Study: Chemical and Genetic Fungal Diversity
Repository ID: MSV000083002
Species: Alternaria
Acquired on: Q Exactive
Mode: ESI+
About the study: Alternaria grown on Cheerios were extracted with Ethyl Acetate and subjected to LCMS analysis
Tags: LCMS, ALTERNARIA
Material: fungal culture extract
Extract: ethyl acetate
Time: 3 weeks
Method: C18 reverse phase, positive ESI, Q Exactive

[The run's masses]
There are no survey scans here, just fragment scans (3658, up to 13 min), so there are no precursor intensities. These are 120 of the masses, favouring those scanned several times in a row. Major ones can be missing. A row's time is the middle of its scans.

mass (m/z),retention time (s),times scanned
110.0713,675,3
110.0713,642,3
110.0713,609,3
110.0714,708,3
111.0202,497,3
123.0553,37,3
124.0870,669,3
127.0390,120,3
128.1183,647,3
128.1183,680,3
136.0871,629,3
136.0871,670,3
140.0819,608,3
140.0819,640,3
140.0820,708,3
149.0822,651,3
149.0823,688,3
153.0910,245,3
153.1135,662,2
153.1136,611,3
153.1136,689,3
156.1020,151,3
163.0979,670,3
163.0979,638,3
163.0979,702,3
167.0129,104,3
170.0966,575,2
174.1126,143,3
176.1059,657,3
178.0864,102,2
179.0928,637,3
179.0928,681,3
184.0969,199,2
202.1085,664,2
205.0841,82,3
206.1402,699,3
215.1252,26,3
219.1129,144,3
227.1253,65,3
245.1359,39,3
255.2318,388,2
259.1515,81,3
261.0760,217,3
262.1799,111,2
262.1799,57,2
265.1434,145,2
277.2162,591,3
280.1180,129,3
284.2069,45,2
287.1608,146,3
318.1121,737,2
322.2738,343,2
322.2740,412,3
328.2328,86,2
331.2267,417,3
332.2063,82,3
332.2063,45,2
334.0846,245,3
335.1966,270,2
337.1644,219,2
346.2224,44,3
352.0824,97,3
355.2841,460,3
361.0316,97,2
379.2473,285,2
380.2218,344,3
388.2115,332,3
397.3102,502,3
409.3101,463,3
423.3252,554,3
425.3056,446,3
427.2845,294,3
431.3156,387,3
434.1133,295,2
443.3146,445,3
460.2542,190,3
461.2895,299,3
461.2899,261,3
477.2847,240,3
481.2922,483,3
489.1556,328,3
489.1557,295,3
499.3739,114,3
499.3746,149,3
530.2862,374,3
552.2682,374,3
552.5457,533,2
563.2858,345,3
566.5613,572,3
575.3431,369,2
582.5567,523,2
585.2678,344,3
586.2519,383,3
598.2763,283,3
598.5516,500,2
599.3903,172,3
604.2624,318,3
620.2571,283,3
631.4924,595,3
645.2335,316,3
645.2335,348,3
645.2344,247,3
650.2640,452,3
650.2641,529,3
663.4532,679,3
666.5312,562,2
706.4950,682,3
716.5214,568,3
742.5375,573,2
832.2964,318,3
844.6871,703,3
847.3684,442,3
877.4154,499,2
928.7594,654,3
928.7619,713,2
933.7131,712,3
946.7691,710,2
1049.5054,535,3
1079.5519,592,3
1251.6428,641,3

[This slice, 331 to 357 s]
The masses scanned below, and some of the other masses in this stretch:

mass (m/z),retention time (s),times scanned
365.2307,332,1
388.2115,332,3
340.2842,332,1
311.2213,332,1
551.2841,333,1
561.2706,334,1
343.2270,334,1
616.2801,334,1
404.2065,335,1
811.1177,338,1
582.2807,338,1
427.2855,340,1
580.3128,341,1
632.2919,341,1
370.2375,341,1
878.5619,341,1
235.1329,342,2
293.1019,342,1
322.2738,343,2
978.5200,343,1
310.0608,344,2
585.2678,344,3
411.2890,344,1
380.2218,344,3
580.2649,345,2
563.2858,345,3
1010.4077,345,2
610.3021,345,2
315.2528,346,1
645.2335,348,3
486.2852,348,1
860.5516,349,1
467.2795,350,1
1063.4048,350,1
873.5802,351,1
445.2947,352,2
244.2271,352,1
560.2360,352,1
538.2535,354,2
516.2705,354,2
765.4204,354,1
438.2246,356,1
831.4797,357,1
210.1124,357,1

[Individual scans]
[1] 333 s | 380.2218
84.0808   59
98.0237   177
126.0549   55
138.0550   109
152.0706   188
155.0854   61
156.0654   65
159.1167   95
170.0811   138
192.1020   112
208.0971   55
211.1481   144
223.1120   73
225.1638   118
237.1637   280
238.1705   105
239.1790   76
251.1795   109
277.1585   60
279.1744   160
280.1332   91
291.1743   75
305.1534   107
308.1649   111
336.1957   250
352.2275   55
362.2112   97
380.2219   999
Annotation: Ion formula C24H30NO3+; adduct and structure open. Confidence 0.97.
Peak assignments: 380.2219 C24H30NO3+ precursor; 362.2112 C24H28NO2+ loss of H2O; 352.2275 C23H30NO2+ loss of CO; 336.1957 C22H26NO2+ loss of C2H4O; 308.1649 C20H22NO2+ loss of C4H8O; 305.1534 C21H21O2+ loss of C3H9NO; 291.1743 C21H23O+ loss of C3H7NO2; 280.1332 C18H18NO2+; 279.1744 C20H23O+; 277.1585 C20H21O+; 251.1795 C19H23+; 239.1790 C18H23+; 237.1637 C18H21+; 225.1638 C17H21+; 223.1120 C16H15O+; 211.1481 C16H19+; 208.0971 C11H14NO3+; 192.1020 C11H14NO2+; 170.0811 C8H12NO3+; 159.1167 C12H15+; 156.0654 C7H10NO3+; 155.0854 C12H11+; 152.0706 C8H10NO2+; 138.0550 C7H8NO2+; 126.0549 C6H8NO2+; 98.0237 C4H4NO2+; 84.0808 C5H10N+

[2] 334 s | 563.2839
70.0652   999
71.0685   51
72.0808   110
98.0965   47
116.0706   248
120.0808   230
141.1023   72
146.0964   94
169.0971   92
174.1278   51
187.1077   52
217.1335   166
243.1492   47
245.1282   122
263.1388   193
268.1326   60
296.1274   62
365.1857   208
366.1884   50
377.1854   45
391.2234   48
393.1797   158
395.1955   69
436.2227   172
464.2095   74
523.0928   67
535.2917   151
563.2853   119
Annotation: Low-mass fragments fit 174.1278 C12H16N+, 169.0971 C8H13N2O2+, 146.0964 C10H12N+, 141.1023 C7H13N2O+, 120.0808 C8H10N+, 116.0706 C5H10NO2+, 72.0808 C4H10N+, 70.0652 C4H8N+. Commonly read as 120.0808 (phenylalanine immonium), 70.0652 (proline immonium), though other structures fit.

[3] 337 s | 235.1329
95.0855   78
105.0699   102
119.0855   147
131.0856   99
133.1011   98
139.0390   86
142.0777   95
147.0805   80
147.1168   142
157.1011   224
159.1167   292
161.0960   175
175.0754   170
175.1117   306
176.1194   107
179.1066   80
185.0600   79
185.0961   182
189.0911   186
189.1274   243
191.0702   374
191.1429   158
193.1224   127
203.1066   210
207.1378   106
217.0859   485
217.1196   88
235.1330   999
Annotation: C14H19O3+; most likely C14H18O3 as [M+H]+. No structure assigned. Confidence 0.88. Likely class: Pyrans.
Chance of each structure for C14H18O3 [M+H]+: Phomenin B, CC=C(C)C=C(C)c1cc(OC)c(C)c(=O)o1, p=28%; CC=C(C)C=C(C)c1oc(=O)cc(OC)c1C, p=14%; CCC=C(C)C=Cc1cc(OC)c(C)c(=O)o1, p=4%; none of these, p=54%
Peak assignments: 235.1330 C14H19O3+ precursor; 207.1378 C13H19O2+ loss of CO; 203.1066 C13H15O2+ loss of CH4O; 193.1224 C12H17O2+ loss of C2H2O; 191.1429 C13H19O+ loss of CO2; 191.0702 C11H11O3+ loss of C3H8; 189.1274 C13H17O+ loss of CH2O2; 189.0911 C12H13O2+ loss of C2H6O; 185.0961 C13H13O+; 179.1066 C11H15O2+ loss of C3H4O; 176.1194 C12H16O+•; 175.1117 C12H15O+ loss of C2H4O2; 175.0754 C11H11O2+ loss of C3H8O; 161.0960 C11H13O+ loss of C3H6O2; 159.1167 C12H15+ loss of C2H4O3; 157.1011 C12H13+ loss of C2H6O3; 147.1168 C11H15+ loss of C3H4O3; 147.0805 C10H11O+ loss of C4H8O2; 142.0777 C11H10+•; 139.0390 C7H7O3+ loss of C7H12; 133.1011 C10H13+; 131.0856 C10H11+; 119.0855 C9H11+; 105.0699 C8H9+; 95.0855 C7H11+

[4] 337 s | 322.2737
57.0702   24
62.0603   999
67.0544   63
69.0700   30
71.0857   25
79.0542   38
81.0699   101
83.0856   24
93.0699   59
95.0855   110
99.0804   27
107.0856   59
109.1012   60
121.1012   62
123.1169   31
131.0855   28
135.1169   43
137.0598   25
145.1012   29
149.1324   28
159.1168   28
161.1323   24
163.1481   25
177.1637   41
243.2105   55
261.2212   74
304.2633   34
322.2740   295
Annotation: A weak lead: NAE 18:3, C20H35NO2, [M+H]+. Confidence 0.97.
Peak assignments: 322.2740 C20H36NO2+ precursor; 261.2212 C18H29O+ loss of C2H7NO; 243.2105 C18H27+; 177.1637 C13H21+; 135.1169 C10H15+; 121.1012 C9H13+; 109.1012 C8H13+; 107.0856 C8H11+; 95.0855 C7H11+; 93.0699 C7H9+; 81.0699 C6H9+; 67.0544 C5H7+; 62.0603 C2H8NO+

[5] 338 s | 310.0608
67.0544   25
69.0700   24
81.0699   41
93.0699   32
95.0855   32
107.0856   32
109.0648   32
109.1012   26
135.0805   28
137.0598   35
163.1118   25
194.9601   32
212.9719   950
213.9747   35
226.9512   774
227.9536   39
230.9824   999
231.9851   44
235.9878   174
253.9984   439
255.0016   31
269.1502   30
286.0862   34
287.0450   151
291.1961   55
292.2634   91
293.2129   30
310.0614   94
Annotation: Reads as inorganic or metal-containing ion. Confidence 0.80.

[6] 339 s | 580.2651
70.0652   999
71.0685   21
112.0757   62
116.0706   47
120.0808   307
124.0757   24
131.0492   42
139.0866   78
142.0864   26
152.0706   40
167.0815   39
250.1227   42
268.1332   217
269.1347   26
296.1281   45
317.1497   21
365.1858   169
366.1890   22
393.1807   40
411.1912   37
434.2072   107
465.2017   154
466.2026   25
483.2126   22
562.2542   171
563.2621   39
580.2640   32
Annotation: C31H38N3O8+; most likely C31H37N3O8 as [M+H]+. No structure assigned. Confidence 1.00. Likely class: Peptidomimetics.
Chance of each structure for C31H37N3O8 [M+H]+: CC(C)C1OC(=O)C(Cc2ccccc2)NC(=O)C(Cc2ccccc2)OC(=O)C2CCCN2C(=O)C(CO)NC1=O (in silico), p=10%; none of these, p=90%
Peak assignments: 580.2640 C31H38N3O8+ precursor; 562.2542 C31H36N3O7+ loss of H2O; 465.2017 C26H29N2O6+; 434.2072 C25H28N3O4+; 393.1807 C23H25N2O4+; 365.1858 C22H25N2O3+; 296.1281 C18H18NO3+; 268.1332 C17H18NO2+; 250.1227 C17H16NO+; 139.0866 C7H11N2O+; 131.0492 C9H7O+; 120.0808 C8H10N+; 116.0706 C5H10NO2+; 112.0757 C6H10NO+; 70.0652 C4H8N+

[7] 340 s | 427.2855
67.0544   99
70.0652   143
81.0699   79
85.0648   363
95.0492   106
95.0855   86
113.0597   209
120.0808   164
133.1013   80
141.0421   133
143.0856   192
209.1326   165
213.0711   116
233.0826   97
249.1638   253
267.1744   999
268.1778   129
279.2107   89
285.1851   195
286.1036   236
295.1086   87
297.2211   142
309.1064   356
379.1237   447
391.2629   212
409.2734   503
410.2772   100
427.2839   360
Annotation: Low-mass fragments fit 143.0856 C11H11+, 133.1013 C10H13+, 120.0808 C8H10N+, 113.0597 C6H9O2+, 95.0855 C7H11+, 95.0492 C6H7O+, 85.0648 C5H9O+, 81.0699 C6H9+, 70.0652 C4H8N+, 67.0544 C5H7+. Commonly read as 120.0808 (phenylalanine immonium), though other structures fit.

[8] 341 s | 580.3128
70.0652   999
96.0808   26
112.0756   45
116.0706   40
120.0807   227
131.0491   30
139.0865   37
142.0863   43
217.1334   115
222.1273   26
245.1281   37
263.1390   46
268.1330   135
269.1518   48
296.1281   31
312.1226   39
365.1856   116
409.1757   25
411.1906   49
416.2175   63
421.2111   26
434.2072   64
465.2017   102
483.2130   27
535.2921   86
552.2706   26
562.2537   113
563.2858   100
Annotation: C31H42N5O6+; most likely C31H38N4O6 as [M+NH4]+. No structure assigned. Confidence 0.99. Likely class: Peptidomimetics.
Peak assignments: 563.2858 C31H39N4O6+ loss of NH3; 535.2921 C30H39N4O5+ loss of CH3NO; 465.2017 C26H29N2O6+; 434.2072 C25H28N3O4+; 416.2175 C22H30N3O5+; 411.1906 C23H27N2O5+; 365.1856 C22H25N2O3+; 268.1330 C17H18NO2+; 263.1390 C14H19N2O3+; 217.1334 C13H17N2O+; 142.0863 C7H12NO2+; 120.0807 C8H10N+; 116.0706 C5H10NO2+; 112.0756 C6H10NO+; 70.0652 C4H8N+

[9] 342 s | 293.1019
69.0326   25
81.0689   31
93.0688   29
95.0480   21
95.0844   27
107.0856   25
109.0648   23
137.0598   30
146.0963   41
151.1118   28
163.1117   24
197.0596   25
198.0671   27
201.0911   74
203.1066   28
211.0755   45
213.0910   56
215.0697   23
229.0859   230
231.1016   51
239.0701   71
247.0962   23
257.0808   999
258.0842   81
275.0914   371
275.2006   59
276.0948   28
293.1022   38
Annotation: Formula C15H16O6, ion [M+H]+. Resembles Altenuene (COc1cc(O)c2c(c1)C1=CC(O)C(O)CC1(C)OC2=O) but not peak for peak; possibly an isomer. (Benzopyrans).
Peak assignments: 293.1022 C15H17O6+ precursor; 275.0914 C15H15O5+ loss of H2O; 257.0808 C15H13O4+ loss of 2 H2O; 239.0701 C15H11O3+ loss of 3 H2O; 231.1016 C14H15O3+ loss of CH2O3; 229.0859 C14H13O3+ loss of CH2O2 + H2O; 215.0697 C13H11O3+ loss of C2H6O3; 213.0910 C14H13O2+ loss of CH4O4; 211.0755 C14H11O2+; 203.1066 C13H15O2+ loss of C2H2O4; 201.0911 C13H13O2+ loss of C2H4O4; 197.0596 C13H9O2+; 69.0326 C4H5O+

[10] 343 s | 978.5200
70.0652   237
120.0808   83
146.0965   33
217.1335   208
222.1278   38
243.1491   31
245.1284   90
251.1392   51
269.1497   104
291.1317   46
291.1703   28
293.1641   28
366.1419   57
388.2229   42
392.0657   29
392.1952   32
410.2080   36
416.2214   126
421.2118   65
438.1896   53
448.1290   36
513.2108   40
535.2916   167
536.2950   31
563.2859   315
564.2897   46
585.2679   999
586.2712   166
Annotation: Low-mass fragments fit 120.0808 C8H10N+, 70.0652 C4H8N+. Commonly read as 70.0652 (proline immonium), though other structures fit.

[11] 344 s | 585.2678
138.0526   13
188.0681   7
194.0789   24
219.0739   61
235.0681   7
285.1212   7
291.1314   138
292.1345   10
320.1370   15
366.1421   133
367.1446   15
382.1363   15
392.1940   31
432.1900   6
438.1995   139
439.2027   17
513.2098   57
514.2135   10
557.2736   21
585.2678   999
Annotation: Comes out with scan 8, and the two masses fit one molecule, C31H38N4O6, as [M+NH4]+ there and [M+Na]+ here. That would make the ion C31H38N4NaO6+.
Peak assignments: 585.2678 C31H38N4NaO6+ precursor; 557.2736 C30H38N4NaO5+ loss of CO; 513.2098 C27H30N4NaO5+ loss of C4H8O; 438.1995 C22H29N3NaO5+; 432.1900 C23H27N3NaO4+; 392.1940 C21H27N3NaO3+; 382.1363 C18H21N3NaO5+; 366.1421 C18H21N3NaO4+; 320.1370 C17H19N3NaO2+; 291.1314 C13H20N2NaO4+; 285.1212 C14H18N2NaO3+; 219.0739 C9H12N2NaO3+; 194.0789 C8H13NNaO3+; 188.0681 C9H11NNaO2+; 138.0526 C5H9NNaO2+

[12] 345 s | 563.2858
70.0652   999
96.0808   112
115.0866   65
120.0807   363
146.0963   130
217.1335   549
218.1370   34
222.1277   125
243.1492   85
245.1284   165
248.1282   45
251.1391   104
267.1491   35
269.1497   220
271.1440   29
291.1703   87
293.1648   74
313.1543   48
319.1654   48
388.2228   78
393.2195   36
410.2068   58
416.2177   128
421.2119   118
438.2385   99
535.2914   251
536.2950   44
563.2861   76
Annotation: Appears at about the same time as scan 8, and together they fit one molecule, C31H38N4O6, as [M+NH4]+ there and [M+H]+ here. So this ion is probably C31H39N4O6+.
Chance of each structure for C31H38N4O6 [M+H]+: CC1NC(=O)C(C(C)C)OC(=O)C(Cc2ccccc2)NC(=O)C(Cc2ccccc2)NC(=O)C2CCCN2C1=O (in silico), p=21%; COC(=O)CCCCC1NC(=O)C2CCCN2C(=O)C(Cc2ccccc2)NC(=O)C(Cc2ccccc2)NC1=O, p=3%; none of these, p=76%
Peak assignments: 563.2861 C31H39N4O6+ precursor; 535.2914 C30H39N4O5+ loss of CO; 438.2385 C25H32N3O4+; 421.2119 C25H29N2O4+; 416.2177 C22H30N3O5+; 410.2068 C23H28N3O4+; 388.2228 C21H30N3O4+; 319.1654 C17H23N2O4+; 313.1543 C18H21N2O3+; 293.1648 C19H21N2O+; 291.1703 C16H23N2O3+; 269.1497 C13H21N2O4+; 251.1391 C13H19N2O3+; 248.1282 C14H18NO3+; 245.1284 C14H17N2O2+; 243.1492 C15H19N2O+; 222.1277 C16H16N+; 217.1335 C13H17N2O+; 146.0963 C10H12N+; 120.0807 C8H10N+; 115.0866 C5H11N2O+; 96.0808 C6H10N+; 70.0652 C4H8N+

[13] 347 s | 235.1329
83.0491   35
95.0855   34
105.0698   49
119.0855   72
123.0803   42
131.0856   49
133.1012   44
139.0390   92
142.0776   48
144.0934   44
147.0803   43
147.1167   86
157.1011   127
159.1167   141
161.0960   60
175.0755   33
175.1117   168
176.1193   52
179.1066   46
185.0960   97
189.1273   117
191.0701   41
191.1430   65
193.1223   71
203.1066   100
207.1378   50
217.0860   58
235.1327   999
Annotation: Ion formula C14H19O3+; adduct and structure open. Confidence 1.00. Likely class: Pyrans.
Peak assignments: 235.1327 C14H19O3+ precursor; 207.1378 C13H19O2+ loss of CO; 203.1066 C13H15O2+ loss of CH4O; 193.1223 C12H17O2+ loss of C2H2O; 191.1430 C13H19O+ loss of CO2; 191.0701 C11H11O3+ loss of C3H8; 189.1273 C13H17O+ loss of CH2O2; 185.0960 C13H13O+; 179.1066 C11H15O2+ loss of C3H4O; 176.1193 C12H16O+•; 175.1117 C12H15O+ loss of C2H4O2; 175.0755 C11H11O2+ loss of C3H8O; 161.0960 C11H13O+ loss of C3H6O2; 159.1167 C12H15+ loss of C2H4O3; 157.1011 C12H13+ loss of C2H6O3; 147.1167 C11H15+ loss of C3H4O3; 147.0803 C10H11O+ loss of C4H8O2; 144.0934 C11H12+•; 142.0776 C11H10+•; 139.0390 C7H7O3+ loss of C7H12; 133.1012 C10H13+; 131.0856 C10H11+; 123.0803 C8H11O+; 119.0855 C9H11+; 105.0698 C8H9+; 95.0855 C7H11+; 83.0491 C5H7O+

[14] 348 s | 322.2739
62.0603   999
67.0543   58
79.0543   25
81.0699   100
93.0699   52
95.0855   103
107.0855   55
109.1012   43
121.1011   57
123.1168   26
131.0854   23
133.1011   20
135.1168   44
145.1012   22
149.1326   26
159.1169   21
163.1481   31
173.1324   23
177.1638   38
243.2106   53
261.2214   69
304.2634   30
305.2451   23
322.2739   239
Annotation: A weak lead: NAE 18:3, C20H35NO2, [M+H]+. Confidence 0.97.
Peak assignments: 322.2739 C20H36NO2+ precursor; 261.2214 C18H29O+ loss of C2H7NO; 243.2106 C18H27+; 135.1168 C10H15+; 121.1011 C9H13+; 109.1012 C8H13+; 107.0855 C8H11+; 95.0855 C7H11+; 93.0699 C7H9+; 81.0699 C6H9+; 67.0543 C5H7+; 62.0603 C2H8NO+

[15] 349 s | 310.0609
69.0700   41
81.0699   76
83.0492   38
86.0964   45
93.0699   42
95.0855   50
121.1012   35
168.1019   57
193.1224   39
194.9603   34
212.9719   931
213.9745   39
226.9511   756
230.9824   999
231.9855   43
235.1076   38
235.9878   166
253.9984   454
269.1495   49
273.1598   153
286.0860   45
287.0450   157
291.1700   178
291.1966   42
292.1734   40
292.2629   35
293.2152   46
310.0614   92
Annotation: Reads as inorganic or metal-containing ion. Confidence 0.80.

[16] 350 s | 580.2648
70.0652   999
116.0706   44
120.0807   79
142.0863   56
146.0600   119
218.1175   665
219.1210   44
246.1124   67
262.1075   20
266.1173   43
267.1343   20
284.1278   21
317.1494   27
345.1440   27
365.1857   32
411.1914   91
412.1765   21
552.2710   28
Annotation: Ion formula probably C31H38N3O8+. Confidence 0.82. Likely class: Peptidomimetics.
Chance of each structure for C31H37N3O8 [M+H]+: CC(C)C1OC(=O)C(CO)NC(=O)C2CCCN2C(=O)C(Cc2ccccc2)NC(=O)C(Cc2ccccc2)OC1=O (in silico), p=4%; CC(C)CC1OC(=O)C(Cc2ccc(O)cc2)NC(=O)C2CCCN2C(=O)C(Cc2ccccc2)OC(=O)CNC1=O (in silico), p=3%; CC1NC(=O)C(Cc2ccc(O)cc2)NC(=O)C(C(C)C)OC(=O)C2CCCN2C(=O)C(Cc2ccccc2)OC1=O (in silico), p=3%; none of these, p=90%
Peak assignments: 411.1914 C23H27N2O5+; 266.1173 C17H16NO2+; 246.1124 C14H16NO3+; 218.1175 C13H16NO2+; 146.0600 C9H8NO+; 142.0863 C7H12NO2+; 120.0807 C8H10N+; 116.0706 C5H10NO2+; 70.0652 C4H8N+

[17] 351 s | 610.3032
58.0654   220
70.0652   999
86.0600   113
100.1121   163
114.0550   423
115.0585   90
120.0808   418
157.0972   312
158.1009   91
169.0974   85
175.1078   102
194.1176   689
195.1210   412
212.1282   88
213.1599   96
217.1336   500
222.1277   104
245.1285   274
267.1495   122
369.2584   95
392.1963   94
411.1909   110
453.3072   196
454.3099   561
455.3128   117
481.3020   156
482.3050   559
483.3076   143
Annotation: Low-mass fragments fit 169.0974 C8H13N2O2+, 157.0972 C7H13N2O2+, 120.0808 C8H10N+, 114.0550 C5H8NO2+, 100.1121 C6H14N+, 86.0600 C4H8NO+, 70.0652 C4H8N+, 58.0654 C3H8N+. Commonly read as 120.0808 (phenylalanine immonium), 70.0652 (proline immonium), though other structures fit.

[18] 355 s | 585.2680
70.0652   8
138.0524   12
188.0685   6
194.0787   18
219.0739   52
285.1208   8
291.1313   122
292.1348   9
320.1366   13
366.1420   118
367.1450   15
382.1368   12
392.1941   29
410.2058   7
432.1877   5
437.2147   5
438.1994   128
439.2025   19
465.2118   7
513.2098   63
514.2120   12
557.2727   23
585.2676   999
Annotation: This mass peaks at the same time as that of scan 8, and the two masses fit one molecule, C31H38N4O6, as [M+NH4]+ there and [M+Na]+ here. The ion is then C31H38N4NaO6+.
Peak assignments: 585.2676 C31H38N4NaO6+ precursor; 557.2727 C30H38N4NaO5+ loss of CO; 513.2098 C27H30N4NaO5+ loss of C4H8O; 438.1994 C22H29N3NaO5+; 410.2058 C21H29N3NaO4+; 392.1941 C21H27N3NaO3+; 382.1368 C18H21N3NaO5+; 366.1420 C18H21N3NaO4+; 320.1366 C17H19N3NaO2+; 291.1313 C13H20N2NaO4+; 285.1208 C14H18N2NaO3+; 219.0739 C9H12N2NaO3+; 194.0787 C8H13NNaO3+; 188.0685 C9H11NNaO2+; 138.0524 C5H9NNaO2+; 70.0652 C4H8N+

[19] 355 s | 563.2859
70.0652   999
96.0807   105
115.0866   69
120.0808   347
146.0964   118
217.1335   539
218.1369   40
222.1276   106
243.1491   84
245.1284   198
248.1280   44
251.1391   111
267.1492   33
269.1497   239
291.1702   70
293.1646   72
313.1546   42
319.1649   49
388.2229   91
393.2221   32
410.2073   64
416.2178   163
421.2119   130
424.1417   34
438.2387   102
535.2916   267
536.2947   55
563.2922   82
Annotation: This mass peaks at the same time as that of scan 8, and the two masses fit one molecule, C31H38N4O6, as [M+NH4]+ there and [M+H]+ here. The ion is then C31H39N4O6+.
Chance of each structure for C31H38N4O6 [M+H]+: CC1NC(=O)C(C(C)C)OC(=O)C(Cc2ccccc2)NC(=O)C(Cc2ccccc2)NC(=O)C2CCCN2C1=O (in silico), p=21%; COC(=O)CCCCC1NC(=O)C2CCCN2C(=O)C(Cc2ccccc2)NC(=O)C(Cc2ccccc2)NC1=O, p=3%; none of these, p=76%
Peak assignments: 563.2922 C31H39N4O6+ precursor; 535.2916 C30H39N4O5+ loss of CO; 438.2387 C25H32N3O4+; 421.2119 C25H29N2O4+; 416.2178 C22H30N3O5+; 410.2073 C23H28N3O4+; 388.2229 C21H30N3O4+; 319.1649 C17H23N2O4+; 313.1546 C18H21N2O3+; 293.1646 C19H21N2O+; 291.1702 C16H23N2O3+; 269.1497 C13H21N2O4+; 251.1391 C13H19N2O3+; 248.1280 C14H18NO3+; 245.1284 C14H17N2O2+; 243.1491 C15H19N2O+; 222.1276 C16H16N+; 217.1335 C13H17N2O+; 146.0964 C10H12N+; 120.0808 C8H10N+; 115.0866 C5H11N2O+; 96.0807 C6H10N+; 70.0652 C4H8N+

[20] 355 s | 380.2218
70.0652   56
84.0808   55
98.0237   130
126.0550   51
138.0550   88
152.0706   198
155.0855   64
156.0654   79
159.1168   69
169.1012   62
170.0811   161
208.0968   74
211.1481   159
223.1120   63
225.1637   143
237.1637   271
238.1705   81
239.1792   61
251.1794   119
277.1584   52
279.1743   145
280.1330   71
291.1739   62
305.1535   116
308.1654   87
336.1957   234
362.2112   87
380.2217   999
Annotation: Ion formula C24H30NO3+; adduct and structure open. Confidence 0.97.
Peak assignments: 380.2217 C24H30NO3+ precursor; 362.2112 C24H28NO2+ loss of H2O; 336.1957 C22H26NO2+ loss of C2H4O; 308.1654 C20H22NO2+ loss of C4H8O; 305.1535 C21H21O2+ loss of C3H9NO; 291.1739 C21H23O+ loss of C3H7NO2; 280.1330 C18H18NO2+; 279.1743 C20H23O+; 277.1584 C20H21O+; 251.1794 C19H23+; 239.1792 C18H23+; 237.1637 C18H21+; 225.1637 C17H21+; 223.1120 C16H15O+; 211.1481 C16H19+; 208.0968 C11H14NO3+; 170.0811 C8H12NO3+; 169.1012 C13H13+; 159.1168 C12H15+; 156.0654 C7H10NO3+; 155.0855 C12H11+; 152.0706 C8H10NO2+; 138.0550 C7H8NO2+; 126.0550 C6H8NO2+; 98.0237 C4H4NO2+; 84.0808 C5H10N+; 70.0652 C4H8N+

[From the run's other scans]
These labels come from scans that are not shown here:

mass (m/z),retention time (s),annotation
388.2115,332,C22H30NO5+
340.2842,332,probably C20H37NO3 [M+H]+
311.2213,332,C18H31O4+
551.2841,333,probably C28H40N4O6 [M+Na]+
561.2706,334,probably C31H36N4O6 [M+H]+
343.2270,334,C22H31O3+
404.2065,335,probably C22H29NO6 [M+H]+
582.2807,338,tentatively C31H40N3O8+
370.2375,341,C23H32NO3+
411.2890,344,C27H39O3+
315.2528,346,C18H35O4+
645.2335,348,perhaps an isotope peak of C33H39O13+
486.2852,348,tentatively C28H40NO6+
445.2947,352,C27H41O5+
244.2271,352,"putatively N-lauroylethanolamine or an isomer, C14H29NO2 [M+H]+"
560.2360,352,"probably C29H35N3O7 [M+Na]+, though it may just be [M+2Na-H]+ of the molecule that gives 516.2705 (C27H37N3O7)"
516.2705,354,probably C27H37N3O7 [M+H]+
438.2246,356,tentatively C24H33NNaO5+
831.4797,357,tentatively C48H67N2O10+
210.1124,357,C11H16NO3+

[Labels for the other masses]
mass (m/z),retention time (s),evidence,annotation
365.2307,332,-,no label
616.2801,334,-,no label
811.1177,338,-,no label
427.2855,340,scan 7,no label
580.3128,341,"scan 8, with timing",probably [M+NH4]+ of the molecule that gives 563.2858 (C31H38N4O6)
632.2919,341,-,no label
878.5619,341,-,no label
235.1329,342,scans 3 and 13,probably C14H18O3 [M+H]+
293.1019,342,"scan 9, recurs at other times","tentatively Altenuene or an isomer, C15H16O6 [M+H]+ (perhaps background, or a peak's tail)"
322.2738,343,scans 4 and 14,"tentatively NAE 18:3, C20H35NO2 [M+H]+"
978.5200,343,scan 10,no label
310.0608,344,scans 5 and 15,probably an inorganic or metal-containing ion
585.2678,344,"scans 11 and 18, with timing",probably [M+Na]+ of the molecule that gives 563.2858 (C31H38N4O6)
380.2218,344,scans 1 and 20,C24H30NO3+
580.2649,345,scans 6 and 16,probably C31H37N3O8 [M+H]+
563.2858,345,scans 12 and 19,probably C31H38N4O6 [M+H]+
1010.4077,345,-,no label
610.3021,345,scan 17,no label
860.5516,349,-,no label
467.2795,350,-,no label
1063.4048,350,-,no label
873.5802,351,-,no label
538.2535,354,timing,probably [M+Na]+ of the molecule that gives 516.2705 (C27H37N3O7)
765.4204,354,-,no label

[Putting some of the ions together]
- At 345 s, 3 masses probably come from one molecule, C31H38N4O6: 563.2858 [M+H]+, 585.2678 [M+Na]+ and 580.3128 [M+NH4]+.
- At 354 s, 2 masses probably come from one molecule, C27H37N3O7: 516.2705 [M+H]+ and 538.2535 [M+Na]+.